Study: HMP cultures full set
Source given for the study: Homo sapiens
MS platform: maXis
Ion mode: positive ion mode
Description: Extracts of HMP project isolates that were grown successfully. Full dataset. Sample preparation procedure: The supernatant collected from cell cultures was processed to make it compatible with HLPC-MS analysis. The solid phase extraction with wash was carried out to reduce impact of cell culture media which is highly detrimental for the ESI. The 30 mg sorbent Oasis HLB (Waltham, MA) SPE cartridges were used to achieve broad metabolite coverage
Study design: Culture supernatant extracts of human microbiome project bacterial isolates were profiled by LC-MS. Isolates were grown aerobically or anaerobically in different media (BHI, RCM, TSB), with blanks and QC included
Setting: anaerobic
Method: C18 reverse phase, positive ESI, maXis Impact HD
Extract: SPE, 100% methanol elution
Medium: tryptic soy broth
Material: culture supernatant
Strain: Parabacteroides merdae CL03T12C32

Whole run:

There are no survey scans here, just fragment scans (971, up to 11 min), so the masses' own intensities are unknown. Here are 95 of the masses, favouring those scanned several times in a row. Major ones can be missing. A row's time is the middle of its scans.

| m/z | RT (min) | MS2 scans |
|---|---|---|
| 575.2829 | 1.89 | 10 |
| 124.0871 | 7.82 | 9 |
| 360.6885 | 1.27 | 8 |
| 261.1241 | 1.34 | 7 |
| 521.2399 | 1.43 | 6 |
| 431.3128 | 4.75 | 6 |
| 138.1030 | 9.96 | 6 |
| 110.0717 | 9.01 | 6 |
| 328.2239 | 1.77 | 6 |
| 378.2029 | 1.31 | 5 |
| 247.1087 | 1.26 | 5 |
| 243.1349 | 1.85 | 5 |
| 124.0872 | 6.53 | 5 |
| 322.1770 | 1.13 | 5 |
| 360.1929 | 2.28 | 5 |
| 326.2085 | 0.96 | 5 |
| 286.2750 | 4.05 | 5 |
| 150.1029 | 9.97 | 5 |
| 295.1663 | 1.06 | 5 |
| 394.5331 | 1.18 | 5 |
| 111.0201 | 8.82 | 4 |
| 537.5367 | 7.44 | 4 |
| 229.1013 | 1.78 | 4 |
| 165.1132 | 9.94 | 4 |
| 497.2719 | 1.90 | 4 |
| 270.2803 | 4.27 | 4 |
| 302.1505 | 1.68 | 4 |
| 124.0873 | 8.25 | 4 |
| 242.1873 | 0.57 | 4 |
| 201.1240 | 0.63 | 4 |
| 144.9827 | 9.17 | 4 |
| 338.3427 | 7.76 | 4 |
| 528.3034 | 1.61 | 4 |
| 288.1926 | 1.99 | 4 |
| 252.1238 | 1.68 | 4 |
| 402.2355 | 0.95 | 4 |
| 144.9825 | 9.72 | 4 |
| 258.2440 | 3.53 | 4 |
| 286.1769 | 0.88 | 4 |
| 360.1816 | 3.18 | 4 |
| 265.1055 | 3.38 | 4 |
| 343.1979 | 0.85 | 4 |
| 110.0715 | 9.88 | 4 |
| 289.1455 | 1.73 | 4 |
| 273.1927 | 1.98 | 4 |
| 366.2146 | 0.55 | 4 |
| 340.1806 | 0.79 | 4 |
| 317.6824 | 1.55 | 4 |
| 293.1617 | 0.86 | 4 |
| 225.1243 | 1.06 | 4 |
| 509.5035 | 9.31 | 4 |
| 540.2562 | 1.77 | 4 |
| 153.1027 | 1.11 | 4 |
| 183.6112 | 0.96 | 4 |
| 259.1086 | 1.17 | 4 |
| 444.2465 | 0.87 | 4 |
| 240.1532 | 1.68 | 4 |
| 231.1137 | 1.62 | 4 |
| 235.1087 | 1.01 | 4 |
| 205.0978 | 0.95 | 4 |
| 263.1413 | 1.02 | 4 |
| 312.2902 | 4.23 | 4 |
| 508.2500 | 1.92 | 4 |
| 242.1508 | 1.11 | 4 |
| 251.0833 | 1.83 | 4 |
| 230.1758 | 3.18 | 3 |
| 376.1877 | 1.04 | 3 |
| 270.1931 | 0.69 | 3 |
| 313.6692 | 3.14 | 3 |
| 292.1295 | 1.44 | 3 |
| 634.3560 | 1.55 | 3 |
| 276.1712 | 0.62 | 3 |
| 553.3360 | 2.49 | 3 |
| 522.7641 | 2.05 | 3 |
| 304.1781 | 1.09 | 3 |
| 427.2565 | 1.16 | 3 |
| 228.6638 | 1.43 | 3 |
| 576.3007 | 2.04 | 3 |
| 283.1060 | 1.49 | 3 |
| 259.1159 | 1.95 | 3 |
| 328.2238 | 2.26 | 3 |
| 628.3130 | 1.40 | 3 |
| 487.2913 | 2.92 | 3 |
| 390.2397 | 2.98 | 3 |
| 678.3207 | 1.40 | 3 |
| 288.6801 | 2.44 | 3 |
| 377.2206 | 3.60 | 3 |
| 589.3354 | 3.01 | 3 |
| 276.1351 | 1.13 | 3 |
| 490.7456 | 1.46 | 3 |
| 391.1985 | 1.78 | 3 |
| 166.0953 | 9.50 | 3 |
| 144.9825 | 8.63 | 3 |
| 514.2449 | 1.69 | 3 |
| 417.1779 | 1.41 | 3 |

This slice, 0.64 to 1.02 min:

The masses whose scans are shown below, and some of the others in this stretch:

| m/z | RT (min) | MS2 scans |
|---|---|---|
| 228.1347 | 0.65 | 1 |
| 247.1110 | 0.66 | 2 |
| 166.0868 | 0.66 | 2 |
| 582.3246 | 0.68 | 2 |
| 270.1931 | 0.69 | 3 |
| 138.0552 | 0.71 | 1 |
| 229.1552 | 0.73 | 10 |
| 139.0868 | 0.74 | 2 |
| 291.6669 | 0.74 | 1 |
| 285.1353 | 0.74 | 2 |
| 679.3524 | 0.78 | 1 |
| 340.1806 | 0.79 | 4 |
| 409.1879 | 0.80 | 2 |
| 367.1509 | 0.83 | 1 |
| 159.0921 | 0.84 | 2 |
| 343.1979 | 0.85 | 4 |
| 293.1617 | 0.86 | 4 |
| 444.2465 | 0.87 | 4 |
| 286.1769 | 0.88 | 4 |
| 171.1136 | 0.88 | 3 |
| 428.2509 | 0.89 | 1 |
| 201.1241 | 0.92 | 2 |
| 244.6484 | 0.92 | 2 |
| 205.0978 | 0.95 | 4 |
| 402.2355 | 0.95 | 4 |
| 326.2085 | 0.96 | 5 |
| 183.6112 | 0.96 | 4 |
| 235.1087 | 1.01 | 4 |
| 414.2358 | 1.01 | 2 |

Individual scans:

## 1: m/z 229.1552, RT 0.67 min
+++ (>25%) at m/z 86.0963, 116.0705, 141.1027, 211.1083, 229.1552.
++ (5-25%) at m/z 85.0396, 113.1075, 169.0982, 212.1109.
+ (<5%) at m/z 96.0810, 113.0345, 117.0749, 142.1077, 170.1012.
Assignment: Ion formula C11H21N2O3+; adduct and structure open. Class: Carboxylic acids and derivatives.
Peaks: m/z 85.0396 C3H5N2O+; m/z 86.0963 C5H12N+; m/z 113.1075 C6H13N2+; m/z 116.0705 C5H10NO2+; m/z 141.1027 C7H13N2O+ (loss of C4H8O2); m/z 169.0982 C8H13N2O2+ (loss of C3H8O); m/z 229.1552 C11H21N2O3+ precursor

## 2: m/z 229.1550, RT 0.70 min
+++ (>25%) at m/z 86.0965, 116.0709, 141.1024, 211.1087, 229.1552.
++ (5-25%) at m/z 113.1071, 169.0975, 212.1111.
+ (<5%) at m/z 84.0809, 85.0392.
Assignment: Ion formula C11H21N2O3+; adduct and structure open. Class: Carboxylic acids and derivatives.
Peaks: m/z 85.0392 C3H5N2O+; m/z 86.0965 C5H12N+; m/z 113.1071 C6H13N2+; m/z 116.0709 C5H10NO2+; m/z 141.1024 C7H13N2O+ (loss of C4H8O2); m/z 169.0975 C8H13N2O2+ (loss of C3H8O); m/z 229.1552 C11H21N2O3+ precursor

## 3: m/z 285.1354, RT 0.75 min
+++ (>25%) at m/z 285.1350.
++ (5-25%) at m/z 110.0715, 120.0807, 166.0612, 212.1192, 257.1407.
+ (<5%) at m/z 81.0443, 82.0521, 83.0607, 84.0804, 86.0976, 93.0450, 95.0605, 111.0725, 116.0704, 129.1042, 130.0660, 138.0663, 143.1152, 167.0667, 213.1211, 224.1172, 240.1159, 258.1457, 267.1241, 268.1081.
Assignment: Likely CYCLO(-HIS-PHE), O=C1NC(Cc2cnc[nH]2)C(=O)NC1Cc1ccccc1 or a close isomer (C15H16N4O2, [M+H]+). Class: Carboxylic acids and derivatives.
Peaks: m/z 83.0607 C4H7N2+; m/z 95.0605 C5H7N2+; m/z 110.0715 C5H8N3+; m/z 116.0704 C5H10NO2+; m/z 138.0663 C6H8N3O+; m/z 166.0612 C7H8N3O2+; m/z 212.1192 C13H14N3+ (loss of C2H3NO2); m/z 257.1407 C14H17N4O+ (loss of CO); m/z 268.1081 C15H14N3O2+ (loss of NH3); m/z 285.1350 C15H17N4O2+ precursor

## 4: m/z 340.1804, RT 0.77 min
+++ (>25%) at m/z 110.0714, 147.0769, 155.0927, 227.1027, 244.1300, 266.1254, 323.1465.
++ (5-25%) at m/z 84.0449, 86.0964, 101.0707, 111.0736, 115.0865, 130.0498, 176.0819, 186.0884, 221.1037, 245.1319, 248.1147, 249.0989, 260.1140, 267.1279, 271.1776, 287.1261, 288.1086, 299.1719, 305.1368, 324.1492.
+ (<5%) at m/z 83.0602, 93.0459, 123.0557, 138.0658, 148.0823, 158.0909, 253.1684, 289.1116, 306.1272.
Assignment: By mass alone: 130.0498 C5H8NO3+, 115.0865 C5H11N2O+, 101.0707 C4H9N2O+, 86.0964 C5H12N+, 84.0449 C4H6NO+. Often a marker: 86.0964 (leucine or isoleucine immonium); isomers are possible.

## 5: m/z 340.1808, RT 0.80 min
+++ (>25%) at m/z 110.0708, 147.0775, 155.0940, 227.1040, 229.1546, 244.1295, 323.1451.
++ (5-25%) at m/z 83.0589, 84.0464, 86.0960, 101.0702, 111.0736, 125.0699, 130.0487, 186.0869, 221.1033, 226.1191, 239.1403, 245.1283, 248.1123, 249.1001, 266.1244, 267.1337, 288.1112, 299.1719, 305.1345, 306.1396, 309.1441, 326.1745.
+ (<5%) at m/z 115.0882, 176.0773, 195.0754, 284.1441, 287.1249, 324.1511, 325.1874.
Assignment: By mass alone: 101.0702 C4H9N2O+, 86.0960 C5H12N+. Often a marker: 86.0960 (leucine or isoleucine immonium); isomers are possible.

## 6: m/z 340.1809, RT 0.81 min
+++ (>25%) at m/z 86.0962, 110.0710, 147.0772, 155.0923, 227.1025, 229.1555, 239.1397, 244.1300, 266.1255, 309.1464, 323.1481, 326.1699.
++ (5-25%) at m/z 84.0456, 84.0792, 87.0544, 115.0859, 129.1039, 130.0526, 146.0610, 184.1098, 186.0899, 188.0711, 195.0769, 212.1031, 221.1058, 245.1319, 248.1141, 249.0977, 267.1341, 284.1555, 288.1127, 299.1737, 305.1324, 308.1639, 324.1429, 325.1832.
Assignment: By mass alone: 115.0859 C5H11N2O+, 87.0544 C3H7N2O+, 86.0962 C5H12N+, 84.0456 C4H6NO+. Often a marker: 86.0962 (leucine or isoleucine immonium), 84.0456 (glutamate or glutamine fragment); isomers are possible.

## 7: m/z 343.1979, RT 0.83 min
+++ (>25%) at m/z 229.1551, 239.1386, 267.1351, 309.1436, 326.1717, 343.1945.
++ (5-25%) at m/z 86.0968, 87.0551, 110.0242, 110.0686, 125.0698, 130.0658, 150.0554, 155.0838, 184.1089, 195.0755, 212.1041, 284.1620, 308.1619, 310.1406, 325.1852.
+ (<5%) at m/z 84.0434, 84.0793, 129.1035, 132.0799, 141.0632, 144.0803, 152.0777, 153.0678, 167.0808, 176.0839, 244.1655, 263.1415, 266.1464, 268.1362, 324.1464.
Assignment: Losses from the precursor: NH3 to 326.1717. Candidate ion formulas, none certain: C15H27N4O5+ 0.84. Top candidate: [M+H]+ of C15H26N4O5. Under C15H27N4O5+: fragments: 326.1717 C15H24N3O5+, 325.1852 C15H25N4O4+, 308.1619 C15H22N3O4+, 267.1351 C13H19N2O4+, 244.1655 C11H22N3O3+, 239.1386 C12H19N2O3+, 229.1551 C11H21N2O3+, 212.1041 C9H14N3O3+, 195.0755 C9H11N2O3+, 184.1089 C8H14N3O2+, 150.0554 C8H8NO2+, 144.0803 C10H10N+, 130.0658 C9H8N+, 125.0698 C6H9N2O+, 110.0242 C5H4NO2+, 87.0551 C3H7N2O+, 86.0968 C5H12N+.

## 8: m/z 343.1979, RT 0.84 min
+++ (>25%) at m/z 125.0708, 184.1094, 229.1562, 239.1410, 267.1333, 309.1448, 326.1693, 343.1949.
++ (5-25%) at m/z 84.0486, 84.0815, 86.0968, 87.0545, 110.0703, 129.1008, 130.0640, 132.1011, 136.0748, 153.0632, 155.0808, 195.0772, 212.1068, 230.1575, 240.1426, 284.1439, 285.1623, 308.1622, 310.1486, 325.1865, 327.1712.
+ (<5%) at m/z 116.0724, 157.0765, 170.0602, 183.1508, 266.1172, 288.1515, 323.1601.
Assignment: Tentative composition C15H27N4O5+.
Peaks: m/z 84.0815 C5H10N+; m/z 86.0968 C5H12N+; m/z 87.0545 C3H7N2O+; m/z 110.0703 C5H8N3+; m/z 125.0708 C6H9N2O+; m/z 130.0640 C9H8N+; m/z 132.1011 C6H14NO2+; m/z 136.0748 C8H10NO+; m/z 155.0808 C7H11N2O2+; m/z 157.0765 C10H9N2+; m/z 183.1508 C10H19N2O+; m/z 195.0772 C9H11N2O3+; m/z 212.1068 C14H14NO+; m/z 229.1562 C11H21N2O3+; m/z 239.1410 C12H19N2O3+; m/z 267.1333 C13H19N2O4+ (loss of C2H8N2O); m/z 308.1622 C15H22N3O4+ (loss of H2O + NH3); m/z 325.1865 C15H25N4O4+ (loss of H2O); m/z 326.1693 C15H24N3O5+ (loss of NH3); m/z 343.1949 C15H27N4O5+ precursor

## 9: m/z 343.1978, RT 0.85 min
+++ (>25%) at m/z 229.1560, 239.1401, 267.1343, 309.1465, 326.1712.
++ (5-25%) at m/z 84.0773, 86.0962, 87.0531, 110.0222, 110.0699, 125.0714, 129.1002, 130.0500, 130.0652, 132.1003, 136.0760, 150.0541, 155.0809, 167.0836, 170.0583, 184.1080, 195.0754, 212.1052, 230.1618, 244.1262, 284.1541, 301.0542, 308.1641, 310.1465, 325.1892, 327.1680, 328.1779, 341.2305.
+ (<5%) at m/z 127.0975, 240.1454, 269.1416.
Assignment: Losses from the precursor: NH3 to 326.1712, H2O to 325.1892. Candidate ion formulas, none certain: C15H27N4O5+ 0.78. Top candidate: [M+H]+ of C15H26N4O5. Under C15H27N4O5+: peaks explained: 327.1680 C14H23N4O5+, 326.1712 C15H24N3O5+, 325.1892 C15H25N4O4+, 267.1343 C13H19N2O4+, 239.1401 C12H19N2O3+, 229.1560 C11H21N2O3+, 195.0754 C9H11N2O3+, 184.1080 C8H14N3O2+, 155.0809 C7H11N2O2+, 150.0541 C8H8NO2+, 136.0760 C8H10NO+, 130.0652 C9H8N+, 130.0500 C5H8NO3+, 127.0975 C5H11N4+, 125.0714 C6H9N2O+, 86.0962 C5H12N+.

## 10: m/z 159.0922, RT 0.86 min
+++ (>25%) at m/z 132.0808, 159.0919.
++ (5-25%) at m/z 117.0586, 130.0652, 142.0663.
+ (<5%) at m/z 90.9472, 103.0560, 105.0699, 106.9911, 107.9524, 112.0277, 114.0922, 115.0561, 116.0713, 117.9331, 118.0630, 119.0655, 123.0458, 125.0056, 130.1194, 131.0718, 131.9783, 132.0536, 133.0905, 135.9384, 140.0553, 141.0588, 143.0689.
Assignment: Ion formula C10H11N2+; adduct and structure open. This scan alone may not settle the call.
Peaks: m/z 117.0586 C8H7N+•; m/z 130.0652 C9H8N+ (loss of CH3N); m/z 132.0808 C9H10N+ (loss of HCN); m/z 142.0663 C10H8N+ (loss of NH3); m/z 159.0919 C10H11N2+ precursor
Chance of each structure: 1,2,3,4-tetrahydropyrrolo[2,3-b]indole, c1ccc2c3c([nH]c2c1)NCC3 as [M+H]+: 17%; 2-amino-1-(1H-indol-3-yl)ethanol, NCC(O)c1c[nH]c2ccccc12 as [M+H-H2O]+: 3%; not listed: 80%

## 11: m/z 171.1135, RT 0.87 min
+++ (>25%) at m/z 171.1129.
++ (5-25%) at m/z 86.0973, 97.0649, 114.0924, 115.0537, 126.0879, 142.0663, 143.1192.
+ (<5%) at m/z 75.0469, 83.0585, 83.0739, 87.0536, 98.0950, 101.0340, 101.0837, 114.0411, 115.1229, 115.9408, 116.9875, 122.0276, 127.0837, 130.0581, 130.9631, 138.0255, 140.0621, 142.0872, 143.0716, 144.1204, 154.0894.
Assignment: Ion formula C8H15N2O2+; adduct and structure open. This scan alone may not settle the call.

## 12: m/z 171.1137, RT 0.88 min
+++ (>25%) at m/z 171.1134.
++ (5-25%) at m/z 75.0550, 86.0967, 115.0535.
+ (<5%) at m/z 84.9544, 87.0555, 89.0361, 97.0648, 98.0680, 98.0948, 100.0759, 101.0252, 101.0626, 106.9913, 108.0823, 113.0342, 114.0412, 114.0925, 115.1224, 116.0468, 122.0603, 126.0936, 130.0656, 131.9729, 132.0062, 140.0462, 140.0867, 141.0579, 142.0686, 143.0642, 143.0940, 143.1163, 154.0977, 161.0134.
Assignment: Ion C8H15N2O2+, likely [M+H]+ of C8H14N2O2; structure open. Class: Carboxylic acids and derivatives. This scan alone may not settle the call.
Peaks: m/z 75.0550 C2H7N2O+ (loss of C6H8O); m/z 86.0967 C5H12N+ (loss of C3H3NO2); m/z 87.0555 C3H7N2O+ (loss of C5H8O); m/z 97.0648 C6H9O+ (loss of C2H6N2O); m/z 100.0759 C5H10NO+ (loss of C3H5NO); m/z 113.0342 C4H5N2O2+ (loss of C4H10); m/z 114.0925 C6H12NO+ (loss of C2H3NO); m/z 115.1224 C6H15N2+ (loss of C2O2); m/z 171.1134 C8H15N2O2+ precursor
Chance of each structure for C8H14N2O2 [M+H]+: 3,3-diethylpiperazine-2,5-dione, CCC1(CC)NC(=O)CNC1=O: 17%; 3-(2-methylpropyl)piperazine-2,5-dione, CC(C)CC1NC(=O)CNC1=O: 9%; CCC(C)C1NC(=O)CNC1=O: 5%; 3,3-diethylpiperazine-2,6-dione, CCC1(CC)NCC(=O)NC1=O: 3%; not listed: 66%

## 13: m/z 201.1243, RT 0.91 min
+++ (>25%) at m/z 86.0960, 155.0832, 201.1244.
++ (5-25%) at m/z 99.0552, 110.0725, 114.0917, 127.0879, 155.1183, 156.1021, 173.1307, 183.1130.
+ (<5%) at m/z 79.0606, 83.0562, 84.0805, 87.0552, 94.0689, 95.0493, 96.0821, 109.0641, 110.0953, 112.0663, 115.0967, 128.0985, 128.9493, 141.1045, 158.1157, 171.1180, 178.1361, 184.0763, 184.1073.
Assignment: Ion formula C9H17N2O3+; adduct and structure open. This scan alone may not settle the call.

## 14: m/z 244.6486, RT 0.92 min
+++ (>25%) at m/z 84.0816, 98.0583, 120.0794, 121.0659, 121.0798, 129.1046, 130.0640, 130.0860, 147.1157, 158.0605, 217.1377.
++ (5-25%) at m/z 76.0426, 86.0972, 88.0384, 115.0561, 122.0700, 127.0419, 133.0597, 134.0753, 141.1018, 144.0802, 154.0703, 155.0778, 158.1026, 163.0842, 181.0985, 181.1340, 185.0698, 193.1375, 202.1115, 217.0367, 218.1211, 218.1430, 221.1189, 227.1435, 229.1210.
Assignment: No confident match or formula.

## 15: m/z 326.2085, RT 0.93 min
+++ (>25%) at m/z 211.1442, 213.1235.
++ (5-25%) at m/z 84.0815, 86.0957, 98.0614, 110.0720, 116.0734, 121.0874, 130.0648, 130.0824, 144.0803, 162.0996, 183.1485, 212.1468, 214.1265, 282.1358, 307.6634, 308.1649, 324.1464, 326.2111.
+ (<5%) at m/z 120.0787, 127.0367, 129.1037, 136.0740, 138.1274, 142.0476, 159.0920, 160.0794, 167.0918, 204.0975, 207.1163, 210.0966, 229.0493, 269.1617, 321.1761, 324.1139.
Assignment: Ion C16H28N3O4+, likely [M+H]+ of C16H27N3O4; structure open.
Peaks: m/z 84.0815 C5H10N+; m/z 86.0957 C5H12N+; m/z 110.0720 C5H8N3+; m/z 130.0648 C9H8N+; m/z 138.1274 C9H16N+; m/z 144.0803 C10H10N+; m/z 183.1485 C10H19N2O+; m/z 204.0975 C7H14N3O4+; m/z 211.1442 C11H19N2O2+; m/z 213.1235 C10H17N2O3+; m/z 326.2111 C16H28N3O4+ precursor
Chance of each structure for C16H27N3O4 [M+H]+: Ile-Pro-Pro, CCC(C)C(N)C(=O)N1CCCC1C(=O)N1CCCC1C(=O)O: 32%; Leu-Pro-Pro, CC(C)CC(N)C(=O)N1CCCC1C(=O)N1CCCC1C(=O)O: 29%; not listed: 39%

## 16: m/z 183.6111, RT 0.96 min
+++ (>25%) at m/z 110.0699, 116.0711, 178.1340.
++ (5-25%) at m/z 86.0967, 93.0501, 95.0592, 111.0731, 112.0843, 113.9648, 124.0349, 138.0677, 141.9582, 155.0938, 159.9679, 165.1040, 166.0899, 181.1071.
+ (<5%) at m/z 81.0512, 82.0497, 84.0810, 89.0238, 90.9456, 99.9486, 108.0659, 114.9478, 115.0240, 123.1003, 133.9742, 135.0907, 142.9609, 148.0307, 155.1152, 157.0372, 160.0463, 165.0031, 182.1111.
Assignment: Unknown.

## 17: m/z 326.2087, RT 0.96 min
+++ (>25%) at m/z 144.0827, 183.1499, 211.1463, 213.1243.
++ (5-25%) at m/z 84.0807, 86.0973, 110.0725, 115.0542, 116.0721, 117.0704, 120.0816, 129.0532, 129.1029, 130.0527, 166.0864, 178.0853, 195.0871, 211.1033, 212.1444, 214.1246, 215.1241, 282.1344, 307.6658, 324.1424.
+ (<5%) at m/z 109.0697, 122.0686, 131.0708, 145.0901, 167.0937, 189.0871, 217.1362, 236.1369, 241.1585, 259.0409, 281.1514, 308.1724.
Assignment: Tentative composition C16H28N3O4+.
Peaks: m/z 84.0807 C5H10N+; m/z 86.0973 C5H12N+; m/z 115.0542 C9H7+; m/z 117.0704 C9H9+; m/z 129.1029 C6H13N2O+; m/z 166.0864 C9H12NO2+; m/z 178.0853 C10H12NO2+; m/z 183.1499 C10H19N2O+; m/z 212.1444 C15H18N+; m/z 213.1243 C10H17N2O3+; m/z 281.1514 C14H21N2O4+ (loss of C2H7N)
Chance of each structure for C16H27N3O4 [M+H]+: Ile-Pro-Pro, CCC(C)C(N)C(=O)N1CCCC1C(=O)N1CCCC1C(=O)O: 38%; Leu-Pro-Pro, CC(C)CC(N)C(=O)N1CCCC1C(=O)N1CCCC1C(=O)O: 16%; not listed: 46%

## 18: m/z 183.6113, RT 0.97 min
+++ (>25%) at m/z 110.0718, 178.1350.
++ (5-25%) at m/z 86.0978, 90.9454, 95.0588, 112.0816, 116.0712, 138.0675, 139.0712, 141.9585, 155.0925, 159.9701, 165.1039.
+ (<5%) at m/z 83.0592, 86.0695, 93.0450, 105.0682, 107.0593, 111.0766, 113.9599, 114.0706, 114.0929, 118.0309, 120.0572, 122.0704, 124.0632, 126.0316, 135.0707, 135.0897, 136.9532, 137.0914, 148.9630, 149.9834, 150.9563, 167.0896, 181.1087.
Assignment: Unassigned.

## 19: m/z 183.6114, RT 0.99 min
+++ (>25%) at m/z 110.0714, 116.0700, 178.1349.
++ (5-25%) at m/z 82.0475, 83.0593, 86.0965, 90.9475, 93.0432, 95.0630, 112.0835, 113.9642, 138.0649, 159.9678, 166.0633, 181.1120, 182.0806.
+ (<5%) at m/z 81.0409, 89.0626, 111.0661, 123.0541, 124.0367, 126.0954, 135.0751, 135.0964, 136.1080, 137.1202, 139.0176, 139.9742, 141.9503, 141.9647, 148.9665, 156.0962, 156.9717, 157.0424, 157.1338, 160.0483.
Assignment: No annotation.

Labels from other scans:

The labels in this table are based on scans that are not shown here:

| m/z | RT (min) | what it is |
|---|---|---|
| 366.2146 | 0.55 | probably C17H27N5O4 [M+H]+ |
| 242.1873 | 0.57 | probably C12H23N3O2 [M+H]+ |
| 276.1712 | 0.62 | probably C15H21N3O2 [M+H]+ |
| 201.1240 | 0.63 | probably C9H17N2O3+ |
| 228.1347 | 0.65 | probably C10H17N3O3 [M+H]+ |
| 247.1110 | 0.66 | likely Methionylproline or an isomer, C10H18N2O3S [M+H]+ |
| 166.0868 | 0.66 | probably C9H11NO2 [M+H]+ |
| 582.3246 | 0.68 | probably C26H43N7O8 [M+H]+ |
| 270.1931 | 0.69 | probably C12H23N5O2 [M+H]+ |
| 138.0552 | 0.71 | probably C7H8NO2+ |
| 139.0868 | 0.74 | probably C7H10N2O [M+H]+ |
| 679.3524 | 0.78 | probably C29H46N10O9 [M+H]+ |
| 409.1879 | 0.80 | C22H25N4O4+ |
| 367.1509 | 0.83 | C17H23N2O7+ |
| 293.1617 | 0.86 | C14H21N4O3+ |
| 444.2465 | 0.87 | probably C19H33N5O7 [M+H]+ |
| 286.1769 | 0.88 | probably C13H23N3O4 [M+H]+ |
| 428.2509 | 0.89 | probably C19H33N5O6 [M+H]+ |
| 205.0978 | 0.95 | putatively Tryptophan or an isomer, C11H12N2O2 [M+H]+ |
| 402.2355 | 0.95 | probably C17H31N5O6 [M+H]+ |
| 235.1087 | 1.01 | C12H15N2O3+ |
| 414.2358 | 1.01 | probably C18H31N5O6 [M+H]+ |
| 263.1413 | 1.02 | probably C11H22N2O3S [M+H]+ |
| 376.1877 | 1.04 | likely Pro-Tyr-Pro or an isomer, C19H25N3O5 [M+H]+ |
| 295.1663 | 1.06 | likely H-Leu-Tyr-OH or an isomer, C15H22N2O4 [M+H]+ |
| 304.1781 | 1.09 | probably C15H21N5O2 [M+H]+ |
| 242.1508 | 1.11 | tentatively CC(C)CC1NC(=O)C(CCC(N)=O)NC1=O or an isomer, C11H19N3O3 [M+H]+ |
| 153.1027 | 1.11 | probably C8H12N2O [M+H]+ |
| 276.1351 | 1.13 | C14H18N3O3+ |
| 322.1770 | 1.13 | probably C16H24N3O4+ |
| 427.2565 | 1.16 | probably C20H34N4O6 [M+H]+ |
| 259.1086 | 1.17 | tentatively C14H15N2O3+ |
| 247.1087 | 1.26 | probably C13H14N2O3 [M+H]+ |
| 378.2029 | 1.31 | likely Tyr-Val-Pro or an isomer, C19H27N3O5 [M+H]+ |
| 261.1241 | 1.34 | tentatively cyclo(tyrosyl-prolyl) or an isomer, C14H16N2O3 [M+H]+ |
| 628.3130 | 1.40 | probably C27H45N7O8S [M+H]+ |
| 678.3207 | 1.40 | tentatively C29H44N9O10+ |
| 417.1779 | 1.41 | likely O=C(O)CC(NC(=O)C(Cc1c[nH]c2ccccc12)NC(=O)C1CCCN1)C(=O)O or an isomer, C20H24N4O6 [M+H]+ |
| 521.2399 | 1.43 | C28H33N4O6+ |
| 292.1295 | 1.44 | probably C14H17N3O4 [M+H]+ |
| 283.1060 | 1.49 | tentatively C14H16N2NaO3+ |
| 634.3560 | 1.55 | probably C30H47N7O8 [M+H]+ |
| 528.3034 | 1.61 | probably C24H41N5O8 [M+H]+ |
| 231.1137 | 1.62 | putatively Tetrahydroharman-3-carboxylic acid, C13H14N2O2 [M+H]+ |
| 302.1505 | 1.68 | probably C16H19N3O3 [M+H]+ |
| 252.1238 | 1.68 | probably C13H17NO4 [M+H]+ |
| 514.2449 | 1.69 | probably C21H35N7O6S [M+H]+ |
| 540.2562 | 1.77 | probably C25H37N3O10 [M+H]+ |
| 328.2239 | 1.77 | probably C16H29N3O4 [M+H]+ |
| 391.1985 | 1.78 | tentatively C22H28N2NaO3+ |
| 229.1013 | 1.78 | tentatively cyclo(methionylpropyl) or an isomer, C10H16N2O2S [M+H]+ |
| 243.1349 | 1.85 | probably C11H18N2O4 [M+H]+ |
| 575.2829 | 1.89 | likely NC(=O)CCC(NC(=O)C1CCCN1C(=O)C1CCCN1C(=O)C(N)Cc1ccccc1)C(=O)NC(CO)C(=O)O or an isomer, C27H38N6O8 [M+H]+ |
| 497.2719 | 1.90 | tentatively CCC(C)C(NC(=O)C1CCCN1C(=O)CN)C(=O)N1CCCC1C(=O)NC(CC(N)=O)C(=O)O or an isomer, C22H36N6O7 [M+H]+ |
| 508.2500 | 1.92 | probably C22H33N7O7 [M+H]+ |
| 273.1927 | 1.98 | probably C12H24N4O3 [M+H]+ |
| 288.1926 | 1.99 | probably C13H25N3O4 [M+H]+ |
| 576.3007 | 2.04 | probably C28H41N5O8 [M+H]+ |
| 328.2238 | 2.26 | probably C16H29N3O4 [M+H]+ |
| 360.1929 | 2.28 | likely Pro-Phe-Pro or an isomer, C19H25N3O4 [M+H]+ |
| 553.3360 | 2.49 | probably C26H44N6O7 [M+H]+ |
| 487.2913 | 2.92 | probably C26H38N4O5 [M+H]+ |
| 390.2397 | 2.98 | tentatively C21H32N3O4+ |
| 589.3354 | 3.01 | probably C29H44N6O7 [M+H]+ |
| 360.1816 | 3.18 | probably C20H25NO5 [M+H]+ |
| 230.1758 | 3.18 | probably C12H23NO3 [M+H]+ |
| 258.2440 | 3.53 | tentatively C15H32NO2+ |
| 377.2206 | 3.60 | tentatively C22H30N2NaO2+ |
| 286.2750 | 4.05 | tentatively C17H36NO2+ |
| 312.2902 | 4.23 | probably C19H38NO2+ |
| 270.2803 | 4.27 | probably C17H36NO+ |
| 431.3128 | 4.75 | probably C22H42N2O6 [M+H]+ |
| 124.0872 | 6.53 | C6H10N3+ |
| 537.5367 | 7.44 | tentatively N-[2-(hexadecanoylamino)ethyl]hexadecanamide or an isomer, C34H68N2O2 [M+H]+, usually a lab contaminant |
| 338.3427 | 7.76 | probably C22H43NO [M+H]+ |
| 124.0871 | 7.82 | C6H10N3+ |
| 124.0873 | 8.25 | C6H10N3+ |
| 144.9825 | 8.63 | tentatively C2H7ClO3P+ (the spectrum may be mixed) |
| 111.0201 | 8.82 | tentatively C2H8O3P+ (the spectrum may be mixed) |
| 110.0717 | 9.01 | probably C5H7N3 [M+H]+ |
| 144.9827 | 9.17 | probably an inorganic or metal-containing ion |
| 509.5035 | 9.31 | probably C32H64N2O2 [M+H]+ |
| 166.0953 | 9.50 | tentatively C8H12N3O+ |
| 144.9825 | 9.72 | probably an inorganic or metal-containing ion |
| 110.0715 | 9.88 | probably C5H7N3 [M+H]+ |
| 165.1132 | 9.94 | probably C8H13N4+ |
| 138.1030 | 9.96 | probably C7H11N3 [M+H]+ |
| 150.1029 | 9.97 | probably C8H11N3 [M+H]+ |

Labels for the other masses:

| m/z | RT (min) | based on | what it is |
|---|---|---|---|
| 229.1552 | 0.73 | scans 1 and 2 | C11H21N2O3+ |
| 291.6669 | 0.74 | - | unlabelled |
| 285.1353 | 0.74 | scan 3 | likely CYCLO(-HIS-PHE) or an isomer, C15H16N4O2 [M+H]+ |
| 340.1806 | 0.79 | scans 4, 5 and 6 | unlabelled |
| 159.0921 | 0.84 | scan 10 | probably C10H11N2+ |
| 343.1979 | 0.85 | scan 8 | tentatively C15H27N4O5+ |
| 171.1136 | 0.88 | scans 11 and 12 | probably C8H14N2O2 [M+H]+ |
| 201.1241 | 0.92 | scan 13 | probably C9H17N2O3+ |
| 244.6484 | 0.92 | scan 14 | unlabelled |
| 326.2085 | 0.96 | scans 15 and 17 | probably C16H27N3O4 [M+H]+ |
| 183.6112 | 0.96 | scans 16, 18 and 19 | unlabelled |
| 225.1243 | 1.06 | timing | probably [M+H-NH3]+ of the molecule that gives 242.1508 (tentatively CC(C)CC1NC(=O)C(CCC(N)=O)NC1=O or an isomer) |
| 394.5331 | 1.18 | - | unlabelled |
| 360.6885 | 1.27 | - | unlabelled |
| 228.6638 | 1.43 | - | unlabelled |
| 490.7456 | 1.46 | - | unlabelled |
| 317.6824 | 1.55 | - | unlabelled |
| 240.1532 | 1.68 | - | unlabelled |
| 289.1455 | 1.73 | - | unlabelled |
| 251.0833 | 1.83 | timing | probably [M+Na]+ of the molecule that gives 229.1013 (tentatively cyclo(methionylpropyl) or an isomer) |
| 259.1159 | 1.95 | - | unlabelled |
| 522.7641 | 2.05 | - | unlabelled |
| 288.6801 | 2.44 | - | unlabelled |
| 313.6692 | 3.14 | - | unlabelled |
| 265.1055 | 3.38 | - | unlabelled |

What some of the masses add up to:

- At 1.11 min, 2 masses probably come from one molecule, tentatively CC(C)CC1NC(=O)C(CCC(N)=O)NC1=O or an isomer (C11H19N3O3): 242.1508 [M+H]+ and 225.1243 [M+H-NH3]+.
- At 1.78 min, 2 masses probably come from one molecule, tentatively cyclo(methionylpropyl) or an isomer (C10H16N2O2S): 229.1013 [M+H]+ and 251.0833 [M+Na]+.